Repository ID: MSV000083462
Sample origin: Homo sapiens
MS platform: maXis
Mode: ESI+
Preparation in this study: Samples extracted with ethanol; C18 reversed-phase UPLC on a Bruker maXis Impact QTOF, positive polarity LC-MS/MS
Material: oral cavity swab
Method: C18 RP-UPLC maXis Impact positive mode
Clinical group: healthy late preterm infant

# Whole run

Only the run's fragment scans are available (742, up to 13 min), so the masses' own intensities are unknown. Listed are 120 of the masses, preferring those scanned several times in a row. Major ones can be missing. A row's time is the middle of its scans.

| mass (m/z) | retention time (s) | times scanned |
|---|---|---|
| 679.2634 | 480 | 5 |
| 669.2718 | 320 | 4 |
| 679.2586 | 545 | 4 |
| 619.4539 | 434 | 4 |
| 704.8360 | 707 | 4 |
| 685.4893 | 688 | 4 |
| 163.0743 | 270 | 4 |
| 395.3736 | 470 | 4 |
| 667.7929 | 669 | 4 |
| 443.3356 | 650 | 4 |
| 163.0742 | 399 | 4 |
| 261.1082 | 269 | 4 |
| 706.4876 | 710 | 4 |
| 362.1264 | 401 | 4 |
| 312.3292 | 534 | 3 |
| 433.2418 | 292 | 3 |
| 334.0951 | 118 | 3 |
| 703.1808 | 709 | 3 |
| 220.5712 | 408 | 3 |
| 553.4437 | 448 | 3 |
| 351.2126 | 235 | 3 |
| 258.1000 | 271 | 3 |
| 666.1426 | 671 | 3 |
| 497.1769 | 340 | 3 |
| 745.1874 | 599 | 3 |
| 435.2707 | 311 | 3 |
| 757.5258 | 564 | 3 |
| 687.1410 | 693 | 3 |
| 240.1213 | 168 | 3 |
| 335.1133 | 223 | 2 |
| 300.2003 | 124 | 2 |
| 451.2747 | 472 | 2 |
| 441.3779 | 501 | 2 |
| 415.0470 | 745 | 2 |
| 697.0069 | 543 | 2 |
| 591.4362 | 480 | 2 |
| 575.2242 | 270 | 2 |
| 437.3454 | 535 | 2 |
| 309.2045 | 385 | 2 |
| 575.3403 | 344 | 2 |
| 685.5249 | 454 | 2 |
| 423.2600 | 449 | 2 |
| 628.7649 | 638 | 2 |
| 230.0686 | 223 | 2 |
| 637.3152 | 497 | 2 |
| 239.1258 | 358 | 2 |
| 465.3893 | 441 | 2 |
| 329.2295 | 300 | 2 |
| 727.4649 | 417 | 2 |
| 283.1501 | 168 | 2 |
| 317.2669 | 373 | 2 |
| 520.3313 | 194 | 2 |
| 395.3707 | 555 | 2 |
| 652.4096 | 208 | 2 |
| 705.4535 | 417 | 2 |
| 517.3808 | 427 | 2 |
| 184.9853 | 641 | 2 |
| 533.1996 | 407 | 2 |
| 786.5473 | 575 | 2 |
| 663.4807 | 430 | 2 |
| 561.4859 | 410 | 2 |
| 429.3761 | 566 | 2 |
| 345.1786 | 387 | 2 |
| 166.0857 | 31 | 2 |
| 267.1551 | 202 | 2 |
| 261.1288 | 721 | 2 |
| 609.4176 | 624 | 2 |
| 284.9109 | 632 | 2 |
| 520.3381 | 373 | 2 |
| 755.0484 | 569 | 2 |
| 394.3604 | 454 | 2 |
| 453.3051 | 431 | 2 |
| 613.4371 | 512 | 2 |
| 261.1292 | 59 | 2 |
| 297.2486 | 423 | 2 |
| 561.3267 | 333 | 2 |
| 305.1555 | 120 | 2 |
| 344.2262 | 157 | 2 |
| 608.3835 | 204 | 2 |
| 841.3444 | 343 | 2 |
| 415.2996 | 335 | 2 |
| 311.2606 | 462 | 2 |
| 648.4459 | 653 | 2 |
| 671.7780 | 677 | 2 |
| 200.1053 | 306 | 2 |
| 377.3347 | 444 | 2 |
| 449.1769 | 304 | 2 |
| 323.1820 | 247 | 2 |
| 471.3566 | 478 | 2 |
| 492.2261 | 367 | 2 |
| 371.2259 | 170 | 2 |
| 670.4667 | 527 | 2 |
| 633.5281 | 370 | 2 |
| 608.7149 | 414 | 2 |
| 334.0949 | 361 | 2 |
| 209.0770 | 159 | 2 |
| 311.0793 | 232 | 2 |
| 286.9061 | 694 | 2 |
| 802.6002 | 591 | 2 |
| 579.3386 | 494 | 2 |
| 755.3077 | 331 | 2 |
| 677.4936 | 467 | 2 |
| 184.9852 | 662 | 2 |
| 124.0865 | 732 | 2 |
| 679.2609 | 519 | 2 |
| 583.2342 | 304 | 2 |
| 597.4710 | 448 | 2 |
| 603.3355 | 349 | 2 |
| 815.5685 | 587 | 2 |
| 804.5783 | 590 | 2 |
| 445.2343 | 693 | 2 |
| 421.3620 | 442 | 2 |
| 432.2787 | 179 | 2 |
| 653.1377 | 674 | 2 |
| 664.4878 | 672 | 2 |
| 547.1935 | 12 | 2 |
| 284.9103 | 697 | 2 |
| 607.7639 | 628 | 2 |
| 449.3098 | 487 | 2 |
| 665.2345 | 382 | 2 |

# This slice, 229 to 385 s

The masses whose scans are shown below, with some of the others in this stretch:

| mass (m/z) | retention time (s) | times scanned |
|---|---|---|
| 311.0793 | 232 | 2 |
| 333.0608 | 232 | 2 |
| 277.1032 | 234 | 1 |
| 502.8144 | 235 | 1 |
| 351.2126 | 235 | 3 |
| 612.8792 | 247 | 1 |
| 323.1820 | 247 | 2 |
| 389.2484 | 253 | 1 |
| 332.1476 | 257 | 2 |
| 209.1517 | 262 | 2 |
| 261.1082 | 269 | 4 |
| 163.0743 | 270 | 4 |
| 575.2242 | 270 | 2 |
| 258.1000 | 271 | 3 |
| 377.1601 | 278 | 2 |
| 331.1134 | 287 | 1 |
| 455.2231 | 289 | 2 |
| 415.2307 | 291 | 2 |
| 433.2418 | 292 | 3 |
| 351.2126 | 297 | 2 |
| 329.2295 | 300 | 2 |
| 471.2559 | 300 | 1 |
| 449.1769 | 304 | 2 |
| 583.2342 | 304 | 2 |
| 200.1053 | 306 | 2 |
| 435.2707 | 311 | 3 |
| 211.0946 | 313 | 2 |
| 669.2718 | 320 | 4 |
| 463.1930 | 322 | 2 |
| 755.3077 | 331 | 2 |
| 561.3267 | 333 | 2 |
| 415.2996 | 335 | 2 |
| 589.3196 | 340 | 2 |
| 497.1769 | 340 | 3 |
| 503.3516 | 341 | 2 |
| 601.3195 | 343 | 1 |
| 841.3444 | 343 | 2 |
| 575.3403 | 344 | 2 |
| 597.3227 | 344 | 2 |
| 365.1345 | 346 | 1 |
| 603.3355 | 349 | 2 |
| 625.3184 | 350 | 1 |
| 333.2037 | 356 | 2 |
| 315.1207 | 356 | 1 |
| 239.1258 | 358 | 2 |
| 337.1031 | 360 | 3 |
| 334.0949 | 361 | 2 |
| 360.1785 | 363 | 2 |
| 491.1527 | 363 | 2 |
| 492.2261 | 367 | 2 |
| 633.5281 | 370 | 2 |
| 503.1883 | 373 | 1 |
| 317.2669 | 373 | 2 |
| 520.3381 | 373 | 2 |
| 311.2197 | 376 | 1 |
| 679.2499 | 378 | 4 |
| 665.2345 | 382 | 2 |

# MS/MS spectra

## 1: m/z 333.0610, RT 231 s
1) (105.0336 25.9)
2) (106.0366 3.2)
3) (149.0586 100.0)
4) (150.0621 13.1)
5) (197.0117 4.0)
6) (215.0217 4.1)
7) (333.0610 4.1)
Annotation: Tentatively Sulfadimethoxine, COc1cc(NS(=O)(=O)c2ccc(N)cc2)nc(OC)n1 (C12H14N4O4S, [M+Na]+). This ion alone may not settle the call.
Assigned peaks: 105.0336 C7H5O+; 149.0586 C9H9O2+; 333.0610 C12H14N4NaO4S+ (precursor)

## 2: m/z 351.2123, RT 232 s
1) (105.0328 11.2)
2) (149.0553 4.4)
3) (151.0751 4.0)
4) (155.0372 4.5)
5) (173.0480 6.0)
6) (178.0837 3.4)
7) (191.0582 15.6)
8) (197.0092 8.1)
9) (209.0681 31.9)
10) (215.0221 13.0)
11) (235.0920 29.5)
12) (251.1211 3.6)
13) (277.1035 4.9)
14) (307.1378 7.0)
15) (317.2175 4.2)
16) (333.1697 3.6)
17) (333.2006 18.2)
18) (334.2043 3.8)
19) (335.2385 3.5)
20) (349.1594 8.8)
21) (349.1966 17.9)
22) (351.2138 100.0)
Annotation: Likely formula C18H32O5 ([M+Na]+, ion C18H32NaO5+).

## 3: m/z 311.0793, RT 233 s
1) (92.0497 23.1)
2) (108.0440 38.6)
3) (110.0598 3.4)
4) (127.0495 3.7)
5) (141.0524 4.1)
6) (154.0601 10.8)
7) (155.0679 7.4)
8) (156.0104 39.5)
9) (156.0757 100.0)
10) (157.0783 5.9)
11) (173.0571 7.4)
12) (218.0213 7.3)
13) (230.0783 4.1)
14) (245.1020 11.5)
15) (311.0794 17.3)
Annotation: Elutes with scan 1, and together they fit one molecule, C12H14N4O4S, as [M+Na]+ there and [M+H]+ here. Tentatively Sulfadimethoxine, COc1cc(NS(=O)(=O)c2ccc(N)cc2)nc(OC)n1 (C12H14N4O4S, [M+H]+). Likely class: Benzene and substituted derivatives. This scan alone may not settle the call.
Assigned peaks: 92.0497 C6H6N+; 108.0440 C6H6NO+; 154.0601 C6H8N3O2+; 156.0104 C6H6NO2S+; 156.0757 C6H10N3O2+; 218.0213 C6H8N3O4S+; 245.1020 C12H13N4O2+; 311.0794 C12H15N4O4S+ (precursor)
Chance of each structure for C12H14N4O4S [M+H]+: 69% Sulfadimethoxine, COc1cc(NS(=O)(=O)c2ccc(N)cc2)nc(OC)n1; 8% sulphamoprine, COc1cc(OC)nc(NS(=O)(=O)c2ccc(N)cc2)n1; 4% Sulfadoxine, COc1ncnc(NS(=O)(=O)c2ccc(N)cc2)c1OC; 19% something else

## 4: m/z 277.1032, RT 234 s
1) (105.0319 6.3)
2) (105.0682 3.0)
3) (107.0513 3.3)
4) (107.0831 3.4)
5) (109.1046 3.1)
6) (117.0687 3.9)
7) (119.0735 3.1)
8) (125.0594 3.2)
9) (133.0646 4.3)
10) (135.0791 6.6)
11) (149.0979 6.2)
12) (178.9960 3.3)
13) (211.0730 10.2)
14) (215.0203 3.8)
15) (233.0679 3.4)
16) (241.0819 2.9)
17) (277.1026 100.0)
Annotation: Best ion formula, uncertain: C13H18NaO5+. This scan alone may not settle the call.
Assigned peaks: 125.0594 C7H9O2+; 133.0646 C9H9O+; 178.9960 C6H4NaO5+; 277.1026 C13H18NaO5+ (precursor)

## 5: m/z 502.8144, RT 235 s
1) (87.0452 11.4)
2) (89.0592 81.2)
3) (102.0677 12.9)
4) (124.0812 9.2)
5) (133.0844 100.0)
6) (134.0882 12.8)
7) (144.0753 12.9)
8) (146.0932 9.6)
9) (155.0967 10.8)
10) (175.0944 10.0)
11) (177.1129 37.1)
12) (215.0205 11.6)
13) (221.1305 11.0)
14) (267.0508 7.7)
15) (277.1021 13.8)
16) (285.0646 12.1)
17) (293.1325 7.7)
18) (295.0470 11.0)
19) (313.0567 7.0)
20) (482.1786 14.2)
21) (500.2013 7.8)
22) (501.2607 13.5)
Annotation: Low-mass fragments fit 89.0592 C4H9O2+, 87.0452 C4H7O2+. Often a marker: 89.0592 (polyethylene glycol unit); isomers are possible. Formula: undetermined. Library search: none.

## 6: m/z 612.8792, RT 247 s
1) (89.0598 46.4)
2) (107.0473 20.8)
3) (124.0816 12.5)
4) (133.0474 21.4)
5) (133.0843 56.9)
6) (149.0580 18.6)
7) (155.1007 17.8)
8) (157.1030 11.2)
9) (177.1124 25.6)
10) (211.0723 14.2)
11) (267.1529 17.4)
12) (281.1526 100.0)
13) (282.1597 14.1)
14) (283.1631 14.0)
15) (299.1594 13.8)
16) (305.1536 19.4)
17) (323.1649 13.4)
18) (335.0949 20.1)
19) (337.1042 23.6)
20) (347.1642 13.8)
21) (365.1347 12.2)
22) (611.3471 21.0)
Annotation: Low-mass fragments fit 89.0598 C4H9O2+. Often a marker: 89.0598 (polyethylene glycol unit); isomers are possible. Formula: undetermined. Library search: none.

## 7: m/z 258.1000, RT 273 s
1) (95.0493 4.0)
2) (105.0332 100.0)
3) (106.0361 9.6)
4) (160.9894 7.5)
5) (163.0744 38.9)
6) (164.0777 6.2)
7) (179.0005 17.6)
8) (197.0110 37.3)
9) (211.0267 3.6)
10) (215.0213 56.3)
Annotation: Reads as calcium adduct ion (CaC10H20NO4+).

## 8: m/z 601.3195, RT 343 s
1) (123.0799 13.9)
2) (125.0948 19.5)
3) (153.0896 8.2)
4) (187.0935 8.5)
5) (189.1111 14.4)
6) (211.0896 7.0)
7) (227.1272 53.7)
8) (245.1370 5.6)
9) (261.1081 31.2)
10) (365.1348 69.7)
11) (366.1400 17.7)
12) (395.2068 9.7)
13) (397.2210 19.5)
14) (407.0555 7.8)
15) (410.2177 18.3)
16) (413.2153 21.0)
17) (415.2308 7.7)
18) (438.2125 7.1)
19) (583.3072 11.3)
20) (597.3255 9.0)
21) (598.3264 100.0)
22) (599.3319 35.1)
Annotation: Composition C30H49O12+; not identified further. This scan alone may not settle the call. Much of the strong signal is not assigned to this ion.

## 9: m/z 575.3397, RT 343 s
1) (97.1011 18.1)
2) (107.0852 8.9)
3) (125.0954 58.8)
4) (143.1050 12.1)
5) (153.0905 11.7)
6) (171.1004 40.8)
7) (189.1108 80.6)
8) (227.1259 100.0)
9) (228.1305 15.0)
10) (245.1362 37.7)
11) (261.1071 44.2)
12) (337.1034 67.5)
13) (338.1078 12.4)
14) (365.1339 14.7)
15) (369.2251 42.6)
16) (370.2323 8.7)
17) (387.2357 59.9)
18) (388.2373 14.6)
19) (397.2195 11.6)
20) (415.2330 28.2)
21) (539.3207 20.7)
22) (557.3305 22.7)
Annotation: Best ion formula, uncertain: C29H51O11+.
Assigned peaks: 97.1011 C7H13+; 107.0852 C8H11+; 125.0954 C8H13O+; 143.1050 C8H15O2+; 153.0905 C9H13O2+; 171.1004 C9H15O3+; 189.1108 C9H17O4+; 227.1259 C12H19O4+; 245.1362 C12H21O5+; 369.2251 C20H33O6+; 387.2357 C20H35O7+; 397.2195 C21H33O7+; 415.2330 C21H35O8+; 539.3207 C29H47O9+; 557.3305 C29H49O10+

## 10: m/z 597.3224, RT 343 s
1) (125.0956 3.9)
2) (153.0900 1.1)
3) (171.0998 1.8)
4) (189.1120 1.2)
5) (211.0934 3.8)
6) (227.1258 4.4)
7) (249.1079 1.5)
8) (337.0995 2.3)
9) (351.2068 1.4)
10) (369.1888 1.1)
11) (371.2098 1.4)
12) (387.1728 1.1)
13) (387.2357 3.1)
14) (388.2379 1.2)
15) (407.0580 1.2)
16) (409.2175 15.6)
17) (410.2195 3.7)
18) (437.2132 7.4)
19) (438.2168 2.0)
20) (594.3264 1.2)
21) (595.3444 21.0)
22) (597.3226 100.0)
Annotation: Composition C29H50NaO11+; not identified further. Likely class: Glycerolipids.
Assigned peaks: 125.0956 C8H13O+; 153.0900 C9H13O2+; 189.1120 C9H17O4+; 437.2132 C21H34NaO8+; 597.3226 C29H50NaO11+ (precursor)

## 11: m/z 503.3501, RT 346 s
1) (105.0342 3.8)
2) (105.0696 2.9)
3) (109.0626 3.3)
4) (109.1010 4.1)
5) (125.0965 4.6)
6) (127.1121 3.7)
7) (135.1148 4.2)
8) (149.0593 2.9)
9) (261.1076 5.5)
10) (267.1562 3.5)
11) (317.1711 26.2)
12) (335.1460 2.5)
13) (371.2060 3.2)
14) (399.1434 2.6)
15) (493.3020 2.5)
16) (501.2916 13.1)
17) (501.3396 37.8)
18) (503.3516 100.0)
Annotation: Best ion formula, uncertain: C29H47N2O5+. This ion alone may not settle the call.

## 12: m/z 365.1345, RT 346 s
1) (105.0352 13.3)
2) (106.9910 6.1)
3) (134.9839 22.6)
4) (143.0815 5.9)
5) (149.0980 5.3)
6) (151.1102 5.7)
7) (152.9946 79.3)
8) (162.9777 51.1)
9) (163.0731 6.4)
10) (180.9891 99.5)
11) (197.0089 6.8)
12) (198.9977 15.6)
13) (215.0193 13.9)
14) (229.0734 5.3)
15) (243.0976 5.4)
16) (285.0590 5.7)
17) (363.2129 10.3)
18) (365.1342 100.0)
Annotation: Tentatively Di(propylene glycol) dibenzoate, CC(COCC(C)OC(=O)c1ccccc1)OC(=O)c1ccccc1 (C20H22O5, [M+Na]+). This ion alone may not settle the call.

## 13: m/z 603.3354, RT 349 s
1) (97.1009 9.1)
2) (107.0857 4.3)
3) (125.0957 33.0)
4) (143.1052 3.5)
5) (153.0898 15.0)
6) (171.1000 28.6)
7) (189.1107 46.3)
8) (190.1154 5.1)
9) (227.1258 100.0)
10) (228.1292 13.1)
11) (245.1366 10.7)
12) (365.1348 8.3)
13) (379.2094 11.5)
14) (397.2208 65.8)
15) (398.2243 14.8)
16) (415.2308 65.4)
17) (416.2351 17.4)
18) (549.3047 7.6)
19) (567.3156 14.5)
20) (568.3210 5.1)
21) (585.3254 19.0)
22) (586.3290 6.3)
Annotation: Best ion formula, uncertain: C30H51O12+. This ion alone may not settle the call.
Assigned peaks: 97.1009 C7H13+; 107.0857 C8H11+; 125.0957 C8H13O+; 153.0898 C9H13O2+; 171.1000 C9H15O3+; 189.1107 C9H17O4+; 227.1258 C12H19O4+; 245.1366 C12H21O5+; 379.2094 C21H31O6+; 397.2208 C21H33O7+; 415.2308 C21H35O8+; 549.3047 C30H45O9+; 567.3156 C30H47O10+; 585.3254 C30H49O11+

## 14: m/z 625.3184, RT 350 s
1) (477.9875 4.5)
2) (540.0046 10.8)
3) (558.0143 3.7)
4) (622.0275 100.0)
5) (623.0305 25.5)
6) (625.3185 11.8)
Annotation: Best ion formula, uncertain: C30H50NaO12+. This scan alone may not settle the call. Much of the strong signal is not assigned to this ion.

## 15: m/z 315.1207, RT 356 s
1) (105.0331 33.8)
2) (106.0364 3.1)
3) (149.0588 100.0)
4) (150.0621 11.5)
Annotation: [M+H]+ of C18H18O5, probably Diethylene glycol dibenzoate, O=C(OCCOCCOC(=O)c1ccccc1)c1ccccc1. This scan alone may not settle the call.
Assigned peaks: 105.0331 C7H5O+ benzoyl; 149.0588 C9H9O2+ (*CCOC(=O)c1ccccc1)
Chance of each structure for C18H18O5 [M+H]+: 78% Diethylene glycol dibenzoate, O=C(OCCOCCOC(=O)c1ccccc1)c1ccccc1; 22% something else

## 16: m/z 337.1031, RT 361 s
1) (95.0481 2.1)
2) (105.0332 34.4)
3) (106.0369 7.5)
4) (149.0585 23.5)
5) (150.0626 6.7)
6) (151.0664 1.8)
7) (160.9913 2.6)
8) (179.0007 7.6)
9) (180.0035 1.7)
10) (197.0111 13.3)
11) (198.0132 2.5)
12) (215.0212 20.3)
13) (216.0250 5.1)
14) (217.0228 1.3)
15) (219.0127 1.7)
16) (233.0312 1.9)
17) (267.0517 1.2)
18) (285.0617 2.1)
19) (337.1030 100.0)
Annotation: [M+Na]+ of C18H18O5, probably Diethylene glycol dibenzoate, O=C(OCCOCCOC(=O)c1ccccc1)c1ccccc1.

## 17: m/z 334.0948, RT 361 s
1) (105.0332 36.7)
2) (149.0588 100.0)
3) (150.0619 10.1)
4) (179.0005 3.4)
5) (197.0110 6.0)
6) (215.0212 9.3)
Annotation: Tentative formulas, best first: C15H17N3O4P+ 0.11. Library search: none.

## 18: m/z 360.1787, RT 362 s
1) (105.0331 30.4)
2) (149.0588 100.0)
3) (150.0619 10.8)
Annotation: Best ion formula, uncertain: C20H26NO5+.
Assigned peaks: 105.0331 C7H5O+; 149.0588 C9H9O2+

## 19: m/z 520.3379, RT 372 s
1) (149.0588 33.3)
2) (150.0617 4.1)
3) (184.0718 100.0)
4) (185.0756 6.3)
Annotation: Likely formula C26H50NO7P ([M+H]+, ion C26H51NO7P+). Likely class: Glycerophospholipids. This scan alone may not settle the call.
Assigned peaks: 149.0588 C9H9O2+; 184.0718 C5H15NO4P+

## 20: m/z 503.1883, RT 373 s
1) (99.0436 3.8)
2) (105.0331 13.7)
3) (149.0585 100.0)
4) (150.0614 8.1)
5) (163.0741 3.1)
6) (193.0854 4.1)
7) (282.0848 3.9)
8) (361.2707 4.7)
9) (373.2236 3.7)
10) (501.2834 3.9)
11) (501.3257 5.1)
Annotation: Likely formula C26H30O10 ([M+H]+, ion C26H31O10+). This scan alone may not settle the call.
Assigned peaks: 105.0331 C7H5O+; 149.0585 C9H9O2+; 193.0854 C11H13O3+
Chance of each structure for C26H30O10 [M+H]+: 11% O=C(CCC(=O)OCCOCCOC(=O)c1ccccc1)OCCOCCOC(=O)c1ccccc1 (in silico); 89% something else

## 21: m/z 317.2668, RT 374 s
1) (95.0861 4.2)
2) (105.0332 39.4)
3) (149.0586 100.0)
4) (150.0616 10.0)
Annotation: Composition C18H37O4+; not identified further. This scan alone may not settle the call.

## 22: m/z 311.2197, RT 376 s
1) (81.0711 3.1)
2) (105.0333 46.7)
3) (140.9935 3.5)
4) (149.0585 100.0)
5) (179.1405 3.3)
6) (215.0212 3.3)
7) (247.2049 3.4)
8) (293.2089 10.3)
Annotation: Composition C18H31O4+; not identified further. This scan alone may not settle the call.
Assigned peaks: 105.0333 C7H5O+; 149.0585 C9H9O2+; 293.2089 C18H29O3+

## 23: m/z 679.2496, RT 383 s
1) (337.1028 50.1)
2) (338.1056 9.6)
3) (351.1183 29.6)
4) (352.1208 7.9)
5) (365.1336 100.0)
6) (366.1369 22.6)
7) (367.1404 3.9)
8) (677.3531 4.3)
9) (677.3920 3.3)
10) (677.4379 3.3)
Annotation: Tentatively 2-(2-benzoyloxyethoxy)ethyl 4-methylbenzoate, Cc1ccc(C(=O)OCCOCCOC(=O)c2ccccc2)cc1 (C19H20O5, [2M+Na]+). Likely class: Benzene and substituted derivatives. This ion alone may not settle the call.

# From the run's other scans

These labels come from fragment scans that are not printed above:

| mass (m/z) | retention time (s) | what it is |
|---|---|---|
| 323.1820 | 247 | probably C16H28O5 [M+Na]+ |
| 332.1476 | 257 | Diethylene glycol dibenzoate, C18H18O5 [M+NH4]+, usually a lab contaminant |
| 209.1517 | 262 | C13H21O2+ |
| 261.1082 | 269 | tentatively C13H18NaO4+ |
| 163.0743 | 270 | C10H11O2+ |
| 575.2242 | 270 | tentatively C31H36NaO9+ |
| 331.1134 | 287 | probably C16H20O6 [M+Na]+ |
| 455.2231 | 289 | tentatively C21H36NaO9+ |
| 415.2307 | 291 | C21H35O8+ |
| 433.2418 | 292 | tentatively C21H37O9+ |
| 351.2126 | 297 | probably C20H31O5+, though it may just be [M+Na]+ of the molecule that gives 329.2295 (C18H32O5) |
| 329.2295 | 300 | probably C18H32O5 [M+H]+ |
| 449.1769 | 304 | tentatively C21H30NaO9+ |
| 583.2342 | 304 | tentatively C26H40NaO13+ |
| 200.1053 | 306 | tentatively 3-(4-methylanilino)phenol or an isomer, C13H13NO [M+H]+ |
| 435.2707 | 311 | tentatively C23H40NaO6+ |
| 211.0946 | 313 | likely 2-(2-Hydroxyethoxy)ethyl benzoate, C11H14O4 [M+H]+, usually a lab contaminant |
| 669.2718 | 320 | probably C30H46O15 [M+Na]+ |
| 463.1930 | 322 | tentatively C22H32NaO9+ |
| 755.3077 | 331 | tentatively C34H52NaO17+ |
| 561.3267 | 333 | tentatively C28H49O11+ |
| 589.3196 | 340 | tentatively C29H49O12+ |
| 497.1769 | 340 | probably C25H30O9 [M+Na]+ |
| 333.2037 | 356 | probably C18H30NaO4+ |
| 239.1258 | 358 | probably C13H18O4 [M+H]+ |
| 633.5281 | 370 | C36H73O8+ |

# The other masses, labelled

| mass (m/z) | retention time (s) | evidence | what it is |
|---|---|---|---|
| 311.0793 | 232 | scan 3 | tentatively Sulfadimethoxine, C12H14N4O4S [M+H]+, often an added standard |
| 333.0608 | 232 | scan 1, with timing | probably [M+Na]+ of the molecule that gives 311.0793 (tentatively Sulfadimethoxine), often an added standard |
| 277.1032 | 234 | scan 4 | tentatively C13H18NaO5+ |
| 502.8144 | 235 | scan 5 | unknown |
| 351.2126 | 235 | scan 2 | probably C18H32O5 [M+Na]+ |
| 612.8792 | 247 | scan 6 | unknown |
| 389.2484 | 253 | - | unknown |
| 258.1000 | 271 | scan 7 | probably a calcium adduct ion |
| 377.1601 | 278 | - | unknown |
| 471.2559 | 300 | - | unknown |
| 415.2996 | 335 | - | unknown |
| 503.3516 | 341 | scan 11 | tentatively C29H47N2O5+ |
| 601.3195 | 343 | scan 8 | probably C30H49O12+ (the spectrum may be mixed) |
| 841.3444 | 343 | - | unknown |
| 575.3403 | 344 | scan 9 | tentatively C29H51O11+ |
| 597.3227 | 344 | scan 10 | C29H50NaO11+ |
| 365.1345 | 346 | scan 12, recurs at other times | tentatively Di(propylene glycol) dibenzoate, C20H22O5 [M+Na]+, usually a lab contaminant (perhaps background, or a peak's tail) |
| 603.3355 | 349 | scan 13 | tentatively C30H51O12+ |
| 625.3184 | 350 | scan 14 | tentatively C30H50NaO12+ (the spectrum may be mixed) |
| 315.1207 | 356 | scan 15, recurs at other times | likely Diethylene glycol dibenzoate, C18H18O5 [M+H]+, usually a lab contaminant (perhaps background, or a peak's tail) |
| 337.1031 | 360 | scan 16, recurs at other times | likely Diethylene glycol dibenzoate, C18H18O5 [M+Na]+, usually a lab contaminant (perhaps background, or a peak's tail) |
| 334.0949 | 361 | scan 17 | unknown |
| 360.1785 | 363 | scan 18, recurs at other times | tentatively C20H26NO5+ (perhaps background, or a peak's tail) |
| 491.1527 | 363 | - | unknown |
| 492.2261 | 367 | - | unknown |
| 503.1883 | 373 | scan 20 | probably C26H30O10 [M+H]+ |
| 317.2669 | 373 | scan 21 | probably C18H37O4+ |
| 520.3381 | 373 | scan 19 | probably C26H50NO7P [M+H]+ |
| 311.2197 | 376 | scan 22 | probably C18H31O4+ |
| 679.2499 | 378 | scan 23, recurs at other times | tentatively 2-(2-benzoyloxyethoxy)ethyl 4-methylbenzoate, C19H20O5 [2M+Na]+, usually a lab contaminant (perhaps background, or a peak's tail) |
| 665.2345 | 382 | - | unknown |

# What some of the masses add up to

- At 232 s, 2 masses probably come from one molecule, tentatively Sulfadimethoxine (C12H14N4O4S), often an added standard: 311.0793 [M+H]+ and 333.0608 [M+Na]+.